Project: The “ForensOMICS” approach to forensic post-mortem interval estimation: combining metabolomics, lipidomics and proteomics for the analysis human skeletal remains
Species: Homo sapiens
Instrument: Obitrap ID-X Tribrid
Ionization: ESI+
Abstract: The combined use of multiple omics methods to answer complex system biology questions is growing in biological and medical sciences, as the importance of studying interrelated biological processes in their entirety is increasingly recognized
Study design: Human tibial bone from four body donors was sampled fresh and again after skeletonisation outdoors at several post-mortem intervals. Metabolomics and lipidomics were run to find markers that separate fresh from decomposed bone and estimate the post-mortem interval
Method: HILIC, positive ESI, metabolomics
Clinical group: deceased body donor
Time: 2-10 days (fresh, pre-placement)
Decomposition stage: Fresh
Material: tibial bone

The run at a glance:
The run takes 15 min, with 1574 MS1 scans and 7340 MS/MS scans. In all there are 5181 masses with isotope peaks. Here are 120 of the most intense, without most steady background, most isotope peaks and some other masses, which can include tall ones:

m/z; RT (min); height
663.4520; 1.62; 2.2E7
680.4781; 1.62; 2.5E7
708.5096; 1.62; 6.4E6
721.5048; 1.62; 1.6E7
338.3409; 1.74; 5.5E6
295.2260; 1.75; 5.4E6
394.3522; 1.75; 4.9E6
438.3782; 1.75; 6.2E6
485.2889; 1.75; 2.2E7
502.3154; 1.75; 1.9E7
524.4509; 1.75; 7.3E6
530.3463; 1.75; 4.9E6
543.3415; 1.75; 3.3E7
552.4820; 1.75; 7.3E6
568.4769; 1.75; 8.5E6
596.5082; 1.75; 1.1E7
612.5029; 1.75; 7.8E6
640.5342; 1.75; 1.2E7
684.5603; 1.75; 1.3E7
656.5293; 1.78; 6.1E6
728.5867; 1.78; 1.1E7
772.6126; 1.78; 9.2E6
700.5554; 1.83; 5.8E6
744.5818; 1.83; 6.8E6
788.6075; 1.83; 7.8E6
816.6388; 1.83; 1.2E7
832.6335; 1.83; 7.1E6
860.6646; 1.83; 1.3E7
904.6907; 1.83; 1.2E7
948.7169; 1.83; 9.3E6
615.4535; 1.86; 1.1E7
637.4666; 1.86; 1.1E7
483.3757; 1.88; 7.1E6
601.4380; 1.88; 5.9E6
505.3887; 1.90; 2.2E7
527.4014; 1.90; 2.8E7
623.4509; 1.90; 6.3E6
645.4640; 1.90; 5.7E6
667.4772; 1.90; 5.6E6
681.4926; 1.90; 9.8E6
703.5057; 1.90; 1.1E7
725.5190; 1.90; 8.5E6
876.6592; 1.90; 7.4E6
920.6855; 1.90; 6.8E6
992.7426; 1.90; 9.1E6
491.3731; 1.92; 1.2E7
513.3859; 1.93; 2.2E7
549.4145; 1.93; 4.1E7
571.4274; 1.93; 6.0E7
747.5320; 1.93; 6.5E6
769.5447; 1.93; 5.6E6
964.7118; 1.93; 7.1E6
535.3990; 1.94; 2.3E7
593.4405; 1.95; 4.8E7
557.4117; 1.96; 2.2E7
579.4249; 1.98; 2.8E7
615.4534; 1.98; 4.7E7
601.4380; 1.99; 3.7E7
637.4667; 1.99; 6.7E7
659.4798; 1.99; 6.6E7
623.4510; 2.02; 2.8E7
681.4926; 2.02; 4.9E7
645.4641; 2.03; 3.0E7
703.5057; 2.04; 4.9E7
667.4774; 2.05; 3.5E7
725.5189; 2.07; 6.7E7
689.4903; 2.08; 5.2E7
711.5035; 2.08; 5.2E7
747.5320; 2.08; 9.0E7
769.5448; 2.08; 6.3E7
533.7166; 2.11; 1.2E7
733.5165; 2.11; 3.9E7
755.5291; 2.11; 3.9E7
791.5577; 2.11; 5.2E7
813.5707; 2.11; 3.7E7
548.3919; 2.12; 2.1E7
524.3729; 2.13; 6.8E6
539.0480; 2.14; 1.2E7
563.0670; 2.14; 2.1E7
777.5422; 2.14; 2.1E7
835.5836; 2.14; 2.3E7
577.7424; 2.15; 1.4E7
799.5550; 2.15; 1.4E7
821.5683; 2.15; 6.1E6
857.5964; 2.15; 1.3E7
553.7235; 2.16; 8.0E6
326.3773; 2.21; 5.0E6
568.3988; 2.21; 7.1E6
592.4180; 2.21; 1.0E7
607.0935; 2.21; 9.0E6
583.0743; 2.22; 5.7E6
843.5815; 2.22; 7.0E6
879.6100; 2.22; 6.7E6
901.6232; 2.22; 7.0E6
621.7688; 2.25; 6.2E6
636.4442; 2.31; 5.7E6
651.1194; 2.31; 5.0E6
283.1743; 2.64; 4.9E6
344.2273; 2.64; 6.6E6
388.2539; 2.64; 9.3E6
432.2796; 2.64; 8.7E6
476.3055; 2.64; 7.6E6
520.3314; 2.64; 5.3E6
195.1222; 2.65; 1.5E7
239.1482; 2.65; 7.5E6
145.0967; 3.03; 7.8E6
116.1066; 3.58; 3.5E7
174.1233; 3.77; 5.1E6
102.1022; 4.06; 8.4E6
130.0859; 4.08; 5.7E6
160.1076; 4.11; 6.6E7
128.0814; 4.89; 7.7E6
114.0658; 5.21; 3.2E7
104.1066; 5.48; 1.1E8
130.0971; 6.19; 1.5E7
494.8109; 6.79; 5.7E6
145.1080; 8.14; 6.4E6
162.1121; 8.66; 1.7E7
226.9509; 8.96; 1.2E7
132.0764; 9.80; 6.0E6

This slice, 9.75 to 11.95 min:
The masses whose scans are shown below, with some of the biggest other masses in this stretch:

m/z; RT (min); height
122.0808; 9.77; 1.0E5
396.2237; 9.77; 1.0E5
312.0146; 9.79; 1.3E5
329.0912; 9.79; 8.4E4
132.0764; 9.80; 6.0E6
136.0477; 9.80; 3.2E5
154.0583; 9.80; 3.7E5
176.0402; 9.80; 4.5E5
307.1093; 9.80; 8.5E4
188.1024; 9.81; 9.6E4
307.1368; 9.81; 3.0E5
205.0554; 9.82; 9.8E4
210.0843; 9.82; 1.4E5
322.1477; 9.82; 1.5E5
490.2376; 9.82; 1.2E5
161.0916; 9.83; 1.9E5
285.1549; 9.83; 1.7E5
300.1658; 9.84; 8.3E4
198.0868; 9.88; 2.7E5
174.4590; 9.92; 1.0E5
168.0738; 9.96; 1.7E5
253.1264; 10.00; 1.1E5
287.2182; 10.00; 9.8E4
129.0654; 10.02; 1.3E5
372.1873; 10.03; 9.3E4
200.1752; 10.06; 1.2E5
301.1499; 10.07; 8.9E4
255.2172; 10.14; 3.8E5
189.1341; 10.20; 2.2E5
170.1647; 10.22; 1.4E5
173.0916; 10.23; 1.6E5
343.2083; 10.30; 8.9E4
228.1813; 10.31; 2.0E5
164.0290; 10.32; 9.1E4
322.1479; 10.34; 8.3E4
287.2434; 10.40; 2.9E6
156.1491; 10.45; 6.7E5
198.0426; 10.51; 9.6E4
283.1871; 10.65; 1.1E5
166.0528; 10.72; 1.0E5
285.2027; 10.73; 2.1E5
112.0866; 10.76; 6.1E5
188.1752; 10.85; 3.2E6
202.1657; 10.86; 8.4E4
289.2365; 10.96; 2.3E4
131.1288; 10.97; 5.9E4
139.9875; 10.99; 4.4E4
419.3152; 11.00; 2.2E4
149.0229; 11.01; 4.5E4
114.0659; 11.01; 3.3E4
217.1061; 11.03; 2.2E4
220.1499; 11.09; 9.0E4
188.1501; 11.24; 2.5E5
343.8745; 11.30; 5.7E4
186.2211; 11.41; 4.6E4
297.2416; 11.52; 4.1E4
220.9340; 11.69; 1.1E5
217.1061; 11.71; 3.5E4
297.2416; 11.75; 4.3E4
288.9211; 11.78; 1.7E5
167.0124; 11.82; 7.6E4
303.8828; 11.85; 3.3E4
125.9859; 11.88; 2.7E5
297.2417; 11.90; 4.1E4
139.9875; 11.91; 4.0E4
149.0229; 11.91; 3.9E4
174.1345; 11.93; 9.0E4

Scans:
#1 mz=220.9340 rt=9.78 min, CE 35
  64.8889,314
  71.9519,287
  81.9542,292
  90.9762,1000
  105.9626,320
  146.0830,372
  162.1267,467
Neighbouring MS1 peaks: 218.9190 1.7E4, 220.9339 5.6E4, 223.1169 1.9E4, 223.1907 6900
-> Reads as inorganic or metal-containing ion. Estimated probability 0.65.

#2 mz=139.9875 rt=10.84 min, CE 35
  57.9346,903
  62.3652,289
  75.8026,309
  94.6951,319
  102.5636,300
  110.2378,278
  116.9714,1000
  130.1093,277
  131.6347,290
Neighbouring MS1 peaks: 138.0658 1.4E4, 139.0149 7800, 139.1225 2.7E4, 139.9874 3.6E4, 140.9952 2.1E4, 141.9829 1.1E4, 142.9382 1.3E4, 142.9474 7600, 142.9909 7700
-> Reads as inorganic or metal-containing ion. This scan alone may not settle the call. Estimated probability 0.78.

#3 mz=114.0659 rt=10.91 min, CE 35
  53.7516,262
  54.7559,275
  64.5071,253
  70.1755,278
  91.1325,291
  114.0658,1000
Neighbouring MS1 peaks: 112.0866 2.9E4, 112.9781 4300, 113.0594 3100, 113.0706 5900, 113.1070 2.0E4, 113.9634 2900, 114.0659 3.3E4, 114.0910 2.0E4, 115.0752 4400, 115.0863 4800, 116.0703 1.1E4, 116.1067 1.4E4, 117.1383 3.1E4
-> Best ion formula, uncertain: C4H8N3O+. Possibly formed in the source.

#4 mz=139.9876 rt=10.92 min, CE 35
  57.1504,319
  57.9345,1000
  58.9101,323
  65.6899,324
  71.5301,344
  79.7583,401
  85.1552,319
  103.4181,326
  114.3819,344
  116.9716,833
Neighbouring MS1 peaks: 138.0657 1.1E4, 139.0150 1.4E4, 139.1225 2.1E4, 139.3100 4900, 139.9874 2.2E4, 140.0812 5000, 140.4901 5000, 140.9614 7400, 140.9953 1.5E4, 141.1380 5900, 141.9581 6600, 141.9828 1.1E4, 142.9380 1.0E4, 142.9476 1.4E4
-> Reads as inorganic or metal-containing ion. This scan alone may not settle the call. Estimated probability 0.78.

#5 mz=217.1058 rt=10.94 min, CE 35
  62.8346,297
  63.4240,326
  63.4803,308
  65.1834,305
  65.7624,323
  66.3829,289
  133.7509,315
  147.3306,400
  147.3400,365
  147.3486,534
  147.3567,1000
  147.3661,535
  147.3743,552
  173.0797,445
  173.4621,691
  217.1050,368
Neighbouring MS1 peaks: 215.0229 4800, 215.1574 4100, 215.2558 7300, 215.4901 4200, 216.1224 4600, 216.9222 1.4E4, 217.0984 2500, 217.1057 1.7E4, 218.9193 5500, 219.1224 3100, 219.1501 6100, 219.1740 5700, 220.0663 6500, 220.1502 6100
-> Best ion formula, uncertain: C10H17O5+. This scan alone may not settle the call. Much of the strong signal is not assigned to this ion.

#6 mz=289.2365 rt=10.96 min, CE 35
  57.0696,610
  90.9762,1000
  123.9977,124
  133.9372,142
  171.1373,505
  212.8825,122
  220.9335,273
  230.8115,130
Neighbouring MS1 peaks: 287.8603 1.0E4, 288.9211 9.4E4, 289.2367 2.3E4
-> Likely formula C16H32O4 ([M+H]+, ion C16H33O4+). Much of the strong signal is not assigned to this ion. The spectrum may be mixed.

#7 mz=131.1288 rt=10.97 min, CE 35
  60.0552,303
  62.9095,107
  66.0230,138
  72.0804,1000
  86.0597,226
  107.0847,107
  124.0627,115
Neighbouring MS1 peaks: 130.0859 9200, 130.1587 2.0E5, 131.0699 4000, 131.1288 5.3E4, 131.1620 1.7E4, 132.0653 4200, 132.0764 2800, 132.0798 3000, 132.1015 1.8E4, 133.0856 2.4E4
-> [M+H]+ of C5H14N4, probably Agmatine, N=C(N)NCCCCN. This scan alone may not settle the call. Estimated probability 0.88.
Possible structures for C5H14N4 [M+H]+ (probability): Agmatine, N=C(N)NCCCCN (0.88); something else (0.12)
Peaks: 72.0804: C4H10N+ (piece *CCCCN)

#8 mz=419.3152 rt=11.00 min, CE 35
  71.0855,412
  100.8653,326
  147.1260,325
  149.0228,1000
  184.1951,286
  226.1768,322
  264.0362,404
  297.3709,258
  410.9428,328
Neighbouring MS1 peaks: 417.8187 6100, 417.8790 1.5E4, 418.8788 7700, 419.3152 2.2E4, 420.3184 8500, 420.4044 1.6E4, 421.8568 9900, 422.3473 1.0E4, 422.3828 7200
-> Best ion formula, uncertain: C26H43O4+. Much of the strong signal is not assigned to this ion.

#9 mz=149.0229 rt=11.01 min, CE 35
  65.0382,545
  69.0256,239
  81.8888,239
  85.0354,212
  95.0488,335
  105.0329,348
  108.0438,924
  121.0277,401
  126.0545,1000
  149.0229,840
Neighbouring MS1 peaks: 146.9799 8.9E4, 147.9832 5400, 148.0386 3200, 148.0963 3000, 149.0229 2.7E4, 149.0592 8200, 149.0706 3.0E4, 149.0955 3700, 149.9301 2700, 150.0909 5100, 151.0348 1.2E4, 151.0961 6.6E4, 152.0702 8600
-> Composition C8H5O3+; not identified further. Possibly formed in the source. Much of the strong signal is not assigned to this ion. The spectrum may be mixed.

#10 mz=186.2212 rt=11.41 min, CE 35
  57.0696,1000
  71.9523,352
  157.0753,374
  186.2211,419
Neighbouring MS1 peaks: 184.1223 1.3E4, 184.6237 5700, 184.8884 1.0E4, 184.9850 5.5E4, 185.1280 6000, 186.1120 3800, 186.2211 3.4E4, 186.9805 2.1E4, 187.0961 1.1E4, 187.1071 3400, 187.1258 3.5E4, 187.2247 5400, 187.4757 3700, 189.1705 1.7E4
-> Composition C12H28N+; not identified further. Estimated probability 1.00.
Peaks: 57.0696: C4H9+; 186.2211: C12H28N+ (precursor)

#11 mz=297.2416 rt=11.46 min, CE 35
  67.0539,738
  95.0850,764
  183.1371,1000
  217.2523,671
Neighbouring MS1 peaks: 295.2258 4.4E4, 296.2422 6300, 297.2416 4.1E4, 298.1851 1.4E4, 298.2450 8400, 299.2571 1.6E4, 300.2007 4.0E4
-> Composition C18H33O3+; not identified further. Estimated probability 0.93.
Peaks: 67.0539: C5H7+; 95.0850: C7H11+; 183.1371: C11H19O2+

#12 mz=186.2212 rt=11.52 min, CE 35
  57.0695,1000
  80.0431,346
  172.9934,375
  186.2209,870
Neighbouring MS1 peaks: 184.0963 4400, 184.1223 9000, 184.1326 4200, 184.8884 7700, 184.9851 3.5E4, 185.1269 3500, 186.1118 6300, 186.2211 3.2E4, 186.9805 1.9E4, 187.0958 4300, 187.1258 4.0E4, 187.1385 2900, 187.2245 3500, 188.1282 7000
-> Composition C12H28N+; not identified further. Estimated probability 0.99. Likely class: Organonitrogen compounds.
Peaks: 57.0695: C4H9+; 186.2209: C12H28N+ (precursor)

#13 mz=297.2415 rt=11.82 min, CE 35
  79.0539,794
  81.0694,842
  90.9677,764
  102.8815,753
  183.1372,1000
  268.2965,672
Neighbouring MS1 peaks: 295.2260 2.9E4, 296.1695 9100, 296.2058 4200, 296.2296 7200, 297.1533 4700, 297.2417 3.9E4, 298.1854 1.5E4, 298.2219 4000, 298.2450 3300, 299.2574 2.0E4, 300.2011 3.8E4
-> Composition C18H33O3+; not identified further. Estimated probability 0.91.
Peaks: 79.0539: C6H7+; 81.0694: C6H9+; 183.1372: C11H19O2+

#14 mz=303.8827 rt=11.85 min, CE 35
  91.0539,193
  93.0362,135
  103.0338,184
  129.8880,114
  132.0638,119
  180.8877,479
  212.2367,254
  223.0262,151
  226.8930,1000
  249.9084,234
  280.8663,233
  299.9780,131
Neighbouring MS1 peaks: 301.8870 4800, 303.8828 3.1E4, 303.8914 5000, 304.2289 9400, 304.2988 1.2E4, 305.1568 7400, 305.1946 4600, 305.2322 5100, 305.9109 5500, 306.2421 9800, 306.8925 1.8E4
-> Reads as inorganic or metal-containing ion. Estimated probability 0.80.

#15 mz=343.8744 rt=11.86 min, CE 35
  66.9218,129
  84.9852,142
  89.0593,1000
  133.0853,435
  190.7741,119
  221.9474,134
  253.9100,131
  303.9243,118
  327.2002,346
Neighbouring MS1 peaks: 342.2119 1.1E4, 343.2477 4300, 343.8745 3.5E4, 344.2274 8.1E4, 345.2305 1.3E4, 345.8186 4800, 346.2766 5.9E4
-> No confident formula. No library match. The spectrum may be mixed.

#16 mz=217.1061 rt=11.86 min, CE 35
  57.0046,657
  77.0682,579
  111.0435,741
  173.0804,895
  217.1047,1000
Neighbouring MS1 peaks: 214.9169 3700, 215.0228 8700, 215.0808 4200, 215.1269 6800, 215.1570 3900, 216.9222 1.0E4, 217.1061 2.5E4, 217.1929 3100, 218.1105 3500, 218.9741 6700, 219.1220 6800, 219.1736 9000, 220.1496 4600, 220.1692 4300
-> Likely formula C10H16O5 ([M+H]+, ion C10H17O5+). This scan alone may not settle the call. Estimated probability 0.76.
Peaks: 111.0435: C6H7O2+; 173.0804: C8H13O4+ loss of C2H4O; 217.1047: C10H17O5+ (precursor)

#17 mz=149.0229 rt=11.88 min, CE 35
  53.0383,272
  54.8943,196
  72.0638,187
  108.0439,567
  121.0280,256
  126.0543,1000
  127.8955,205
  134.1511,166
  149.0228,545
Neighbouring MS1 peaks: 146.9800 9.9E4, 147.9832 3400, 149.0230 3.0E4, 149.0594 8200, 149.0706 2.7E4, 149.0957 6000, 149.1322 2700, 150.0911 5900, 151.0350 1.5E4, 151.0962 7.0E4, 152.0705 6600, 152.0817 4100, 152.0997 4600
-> Best ion formula, uncertain: C8H5O3+. Much of the strong signal is not assigned to this ion. The spectrum may be mixed.

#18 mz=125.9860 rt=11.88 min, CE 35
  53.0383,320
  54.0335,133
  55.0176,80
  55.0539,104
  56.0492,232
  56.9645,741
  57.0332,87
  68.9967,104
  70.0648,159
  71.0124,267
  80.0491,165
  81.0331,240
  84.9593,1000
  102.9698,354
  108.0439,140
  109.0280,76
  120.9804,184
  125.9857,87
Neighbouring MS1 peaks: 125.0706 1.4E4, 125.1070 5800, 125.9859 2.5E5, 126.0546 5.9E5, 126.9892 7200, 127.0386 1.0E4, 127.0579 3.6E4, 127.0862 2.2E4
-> No confident formula. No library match. The spectrum may be mixed.

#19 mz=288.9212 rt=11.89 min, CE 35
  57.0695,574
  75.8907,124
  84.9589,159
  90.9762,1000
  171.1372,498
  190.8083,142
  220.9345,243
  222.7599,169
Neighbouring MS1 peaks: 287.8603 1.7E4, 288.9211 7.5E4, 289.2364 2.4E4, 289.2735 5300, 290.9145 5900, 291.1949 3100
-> No confident formula. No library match.

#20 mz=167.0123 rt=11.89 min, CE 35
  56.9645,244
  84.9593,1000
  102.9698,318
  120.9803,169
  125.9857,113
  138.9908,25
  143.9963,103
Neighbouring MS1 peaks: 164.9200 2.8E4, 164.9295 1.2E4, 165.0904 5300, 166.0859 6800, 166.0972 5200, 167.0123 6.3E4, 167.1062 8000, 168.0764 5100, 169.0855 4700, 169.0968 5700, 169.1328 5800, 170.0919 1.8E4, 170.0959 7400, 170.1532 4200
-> Reads as inorganic or metal-containing ion. Estimated probability 0.80.

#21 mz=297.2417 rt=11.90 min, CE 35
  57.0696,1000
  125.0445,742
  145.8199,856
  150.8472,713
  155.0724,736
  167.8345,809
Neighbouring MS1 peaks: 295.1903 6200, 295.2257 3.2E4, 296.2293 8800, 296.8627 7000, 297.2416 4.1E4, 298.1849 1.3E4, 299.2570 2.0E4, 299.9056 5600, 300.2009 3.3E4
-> Best ion formula, uncertain: C18H33O3+. Much of the strong signal is not assigned to this ion.

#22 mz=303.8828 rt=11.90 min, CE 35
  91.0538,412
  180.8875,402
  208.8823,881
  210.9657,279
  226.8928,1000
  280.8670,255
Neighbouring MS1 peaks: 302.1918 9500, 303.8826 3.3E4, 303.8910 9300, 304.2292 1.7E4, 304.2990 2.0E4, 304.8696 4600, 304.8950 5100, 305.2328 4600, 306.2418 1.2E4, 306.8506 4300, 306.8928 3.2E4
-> Reads as inorganic or metal-containing ion. Estimated probability 0.80. The spectrum may be mixed.

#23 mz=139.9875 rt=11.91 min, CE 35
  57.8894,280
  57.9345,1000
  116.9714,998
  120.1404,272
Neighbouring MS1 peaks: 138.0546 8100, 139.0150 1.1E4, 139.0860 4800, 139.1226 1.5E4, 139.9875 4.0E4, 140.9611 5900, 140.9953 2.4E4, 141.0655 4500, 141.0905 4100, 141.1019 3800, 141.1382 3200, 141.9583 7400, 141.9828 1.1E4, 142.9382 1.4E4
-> Reads as inorganic or metal-containing ion. Estimated probability 0.65.

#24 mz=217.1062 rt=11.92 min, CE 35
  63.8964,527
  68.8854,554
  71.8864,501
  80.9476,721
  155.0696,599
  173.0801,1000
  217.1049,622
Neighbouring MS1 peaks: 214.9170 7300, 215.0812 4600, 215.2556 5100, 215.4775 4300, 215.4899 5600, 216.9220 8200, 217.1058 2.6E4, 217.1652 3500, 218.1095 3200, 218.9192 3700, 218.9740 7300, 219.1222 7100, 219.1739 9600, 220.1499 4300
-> Best ion formula, uncertain: C10H17O5+. This scan alone may not settle the call. Much of the strong signal is not assigned to this ion.

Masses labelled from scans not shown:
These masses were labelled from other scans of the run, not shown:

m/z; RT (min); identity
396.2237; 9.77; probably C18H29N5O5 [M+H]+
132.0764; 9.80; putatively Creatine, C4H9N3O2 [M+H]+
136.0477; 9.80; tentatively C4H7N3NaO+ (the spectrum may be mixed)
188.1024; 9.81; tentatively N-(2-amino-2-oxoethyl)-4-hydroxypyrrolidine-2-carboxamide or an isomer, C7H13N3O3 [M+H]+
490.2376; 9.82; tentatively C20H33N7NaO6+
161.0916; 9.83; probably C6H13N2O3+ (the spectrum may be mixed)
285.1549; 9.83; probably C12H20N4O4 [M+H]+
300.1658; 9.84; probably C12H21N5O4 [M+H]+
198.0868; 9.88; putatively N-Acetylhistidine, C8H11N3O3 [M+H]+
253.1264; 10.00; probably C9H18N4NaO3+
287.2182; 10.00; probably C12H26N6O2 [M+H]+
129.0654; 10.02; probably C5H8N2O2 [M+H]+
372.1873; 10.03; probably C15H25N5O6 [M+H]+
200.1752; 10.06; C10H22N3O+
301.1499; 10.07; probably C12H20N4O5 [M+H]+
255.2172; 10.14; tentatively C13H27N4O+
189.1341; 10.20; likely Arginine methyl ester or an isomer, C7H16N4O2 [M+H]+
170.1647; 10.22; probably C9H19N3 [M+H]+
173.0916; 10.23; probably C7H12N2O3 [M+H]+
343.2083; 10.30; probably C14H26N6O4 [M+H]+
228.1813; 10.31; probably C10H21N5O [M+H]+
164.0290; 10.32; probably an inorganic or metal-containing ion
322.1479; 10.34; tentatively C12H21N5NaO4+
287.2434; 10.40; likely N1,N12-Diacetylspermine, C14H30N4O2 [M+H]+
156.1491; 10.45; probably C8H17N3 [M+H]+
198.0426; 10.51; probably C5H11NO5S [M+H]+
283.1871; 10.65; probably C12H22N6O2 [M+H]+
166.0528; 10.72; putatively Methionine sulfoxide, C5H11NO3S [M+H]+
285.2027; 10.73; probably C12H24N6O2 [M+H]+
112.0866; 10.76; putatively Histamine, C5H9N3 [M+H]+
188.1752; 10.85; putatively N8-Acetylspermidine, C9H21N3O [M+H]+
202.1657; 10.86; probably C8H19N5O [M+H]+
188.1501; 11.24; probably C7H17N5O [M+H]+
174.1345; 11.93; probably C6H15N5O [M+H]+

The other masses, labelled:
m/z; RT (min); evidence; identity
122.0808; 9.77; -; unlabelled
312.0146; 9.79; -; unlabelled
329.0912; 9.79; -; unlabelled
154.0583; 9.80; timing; probably [M+Na]+ of the molecule that gives 132.0764 (putatively Creatine)
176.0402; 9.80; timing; probably [M+2Na-H]+ of the molecule that gives 132.0764 (putatively Creatine)
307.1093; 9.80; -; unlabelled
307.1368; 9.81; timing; probably [M+Na]+ of the molecule that gives 285.1549 (C12H20N4O4)
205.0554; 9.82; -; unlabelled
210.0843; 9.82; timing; probably [M+Na]+ of the molecule that gives 188.1024 (C7H13N3O3)
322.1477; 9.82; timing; probably [M+Na]+ of the molecule that gives 300.1658 (C12H21N5O4)
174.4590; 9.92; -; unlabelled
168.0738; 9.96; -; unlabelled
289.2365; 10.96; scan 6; probably C16H32O4 [M+H]+ (the spectrum may be mixed)
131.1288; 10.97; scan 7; likely Agmatine, C5H14N4 [M+H]+
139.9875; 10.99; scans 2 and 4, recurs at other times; probably an inorganic or metal-containing ion (perhaps background, or a peak's tail)
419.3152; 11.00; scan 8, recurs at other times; tentatively C26H43O4+ (the spectrum may be mixed) (perhaps background, or a peak's tail)
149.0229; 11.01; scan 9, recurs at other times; probably C8H5O3+ (the spectrum may be mixed) (perhaps background, or a peak's tail)
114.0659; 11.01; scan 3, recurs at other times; tentatively C4H8N3O+ (perhaps background, or a peak's tail)
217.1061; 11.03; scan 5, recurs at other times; tentatively C10H17O5+ (the spectrum may be mixed) (perhaps background, or a peak's tail)
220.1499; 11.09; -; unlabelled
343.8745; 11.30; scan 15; unlabelled
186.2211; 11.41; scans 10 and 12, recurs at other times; C12H28N+ (perhaps background, or a peak's tail)
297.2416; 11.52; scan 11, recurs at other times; C18H33O3+ (perhaps background, or a peak's tail)
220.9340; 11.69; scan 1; probably an inorganic or metal-containing ion
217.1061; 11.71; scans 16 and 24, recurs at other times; probably C10H16O5 [M+H]+ (perhaps background, or a peak's tail)
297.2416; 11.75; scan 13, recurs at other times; C18H33O3+ (perhaps background, or a peak's tail)
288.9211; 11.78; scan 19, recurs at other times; unlabelled (perhaps background, or a peak's tail)
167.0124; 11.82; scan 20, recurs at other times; probably an inorganic or metal-containing ion (perhaps background, or a peak's tail)
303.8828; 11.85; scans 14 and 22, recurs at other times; probably an inorganic or metal-containing ion (perhaps background, or a peak's tail)
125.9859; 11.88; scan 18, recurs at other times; unlabelled (perhaps background, or a peak's tail)
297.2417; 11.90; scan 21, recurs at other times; tentatively C18H33O3+ (the spectrum may be mixed) (perhaps background, or a peak's tail)
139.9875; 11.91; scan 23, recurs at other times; probably an inorganic or metal-containing ion (perhaps background, or a peak's tail)
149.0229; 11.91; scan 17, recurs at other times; tentatively C8H5O3+ (the spectrum may be mixed) (perhaps background, or a peak's tail)

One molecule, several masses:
- At 9.80 min, 3 masses probably come from one molecule, putatively Creatine (C4H9N3O2): 132.0764 [M+H]+, 154.0583 [M+Na]+ and 176.0402 [M+2Na-H]+.
- At 9.81 min, 2 masses probably come from one molecule, tentatively N-(2-amino-2-oxoethyl)-4-hydroxypyrrolidine-2-carboxamide or an isomer (C7H13N3O3): 188.1024 [M+H]+ and 210.0843 [M+Na]+.
- At 9.83 min, 2 masses probably come from one molecule, C12H20N4O4: 285.1549 [M+H]+ and 307.1368 [M+Na]+.
- At 9.84 min, 2 masses probably come from one molecule, C12H21N5O4: 300.1658 [M+H]+ and 322.1477 [M+Na]+.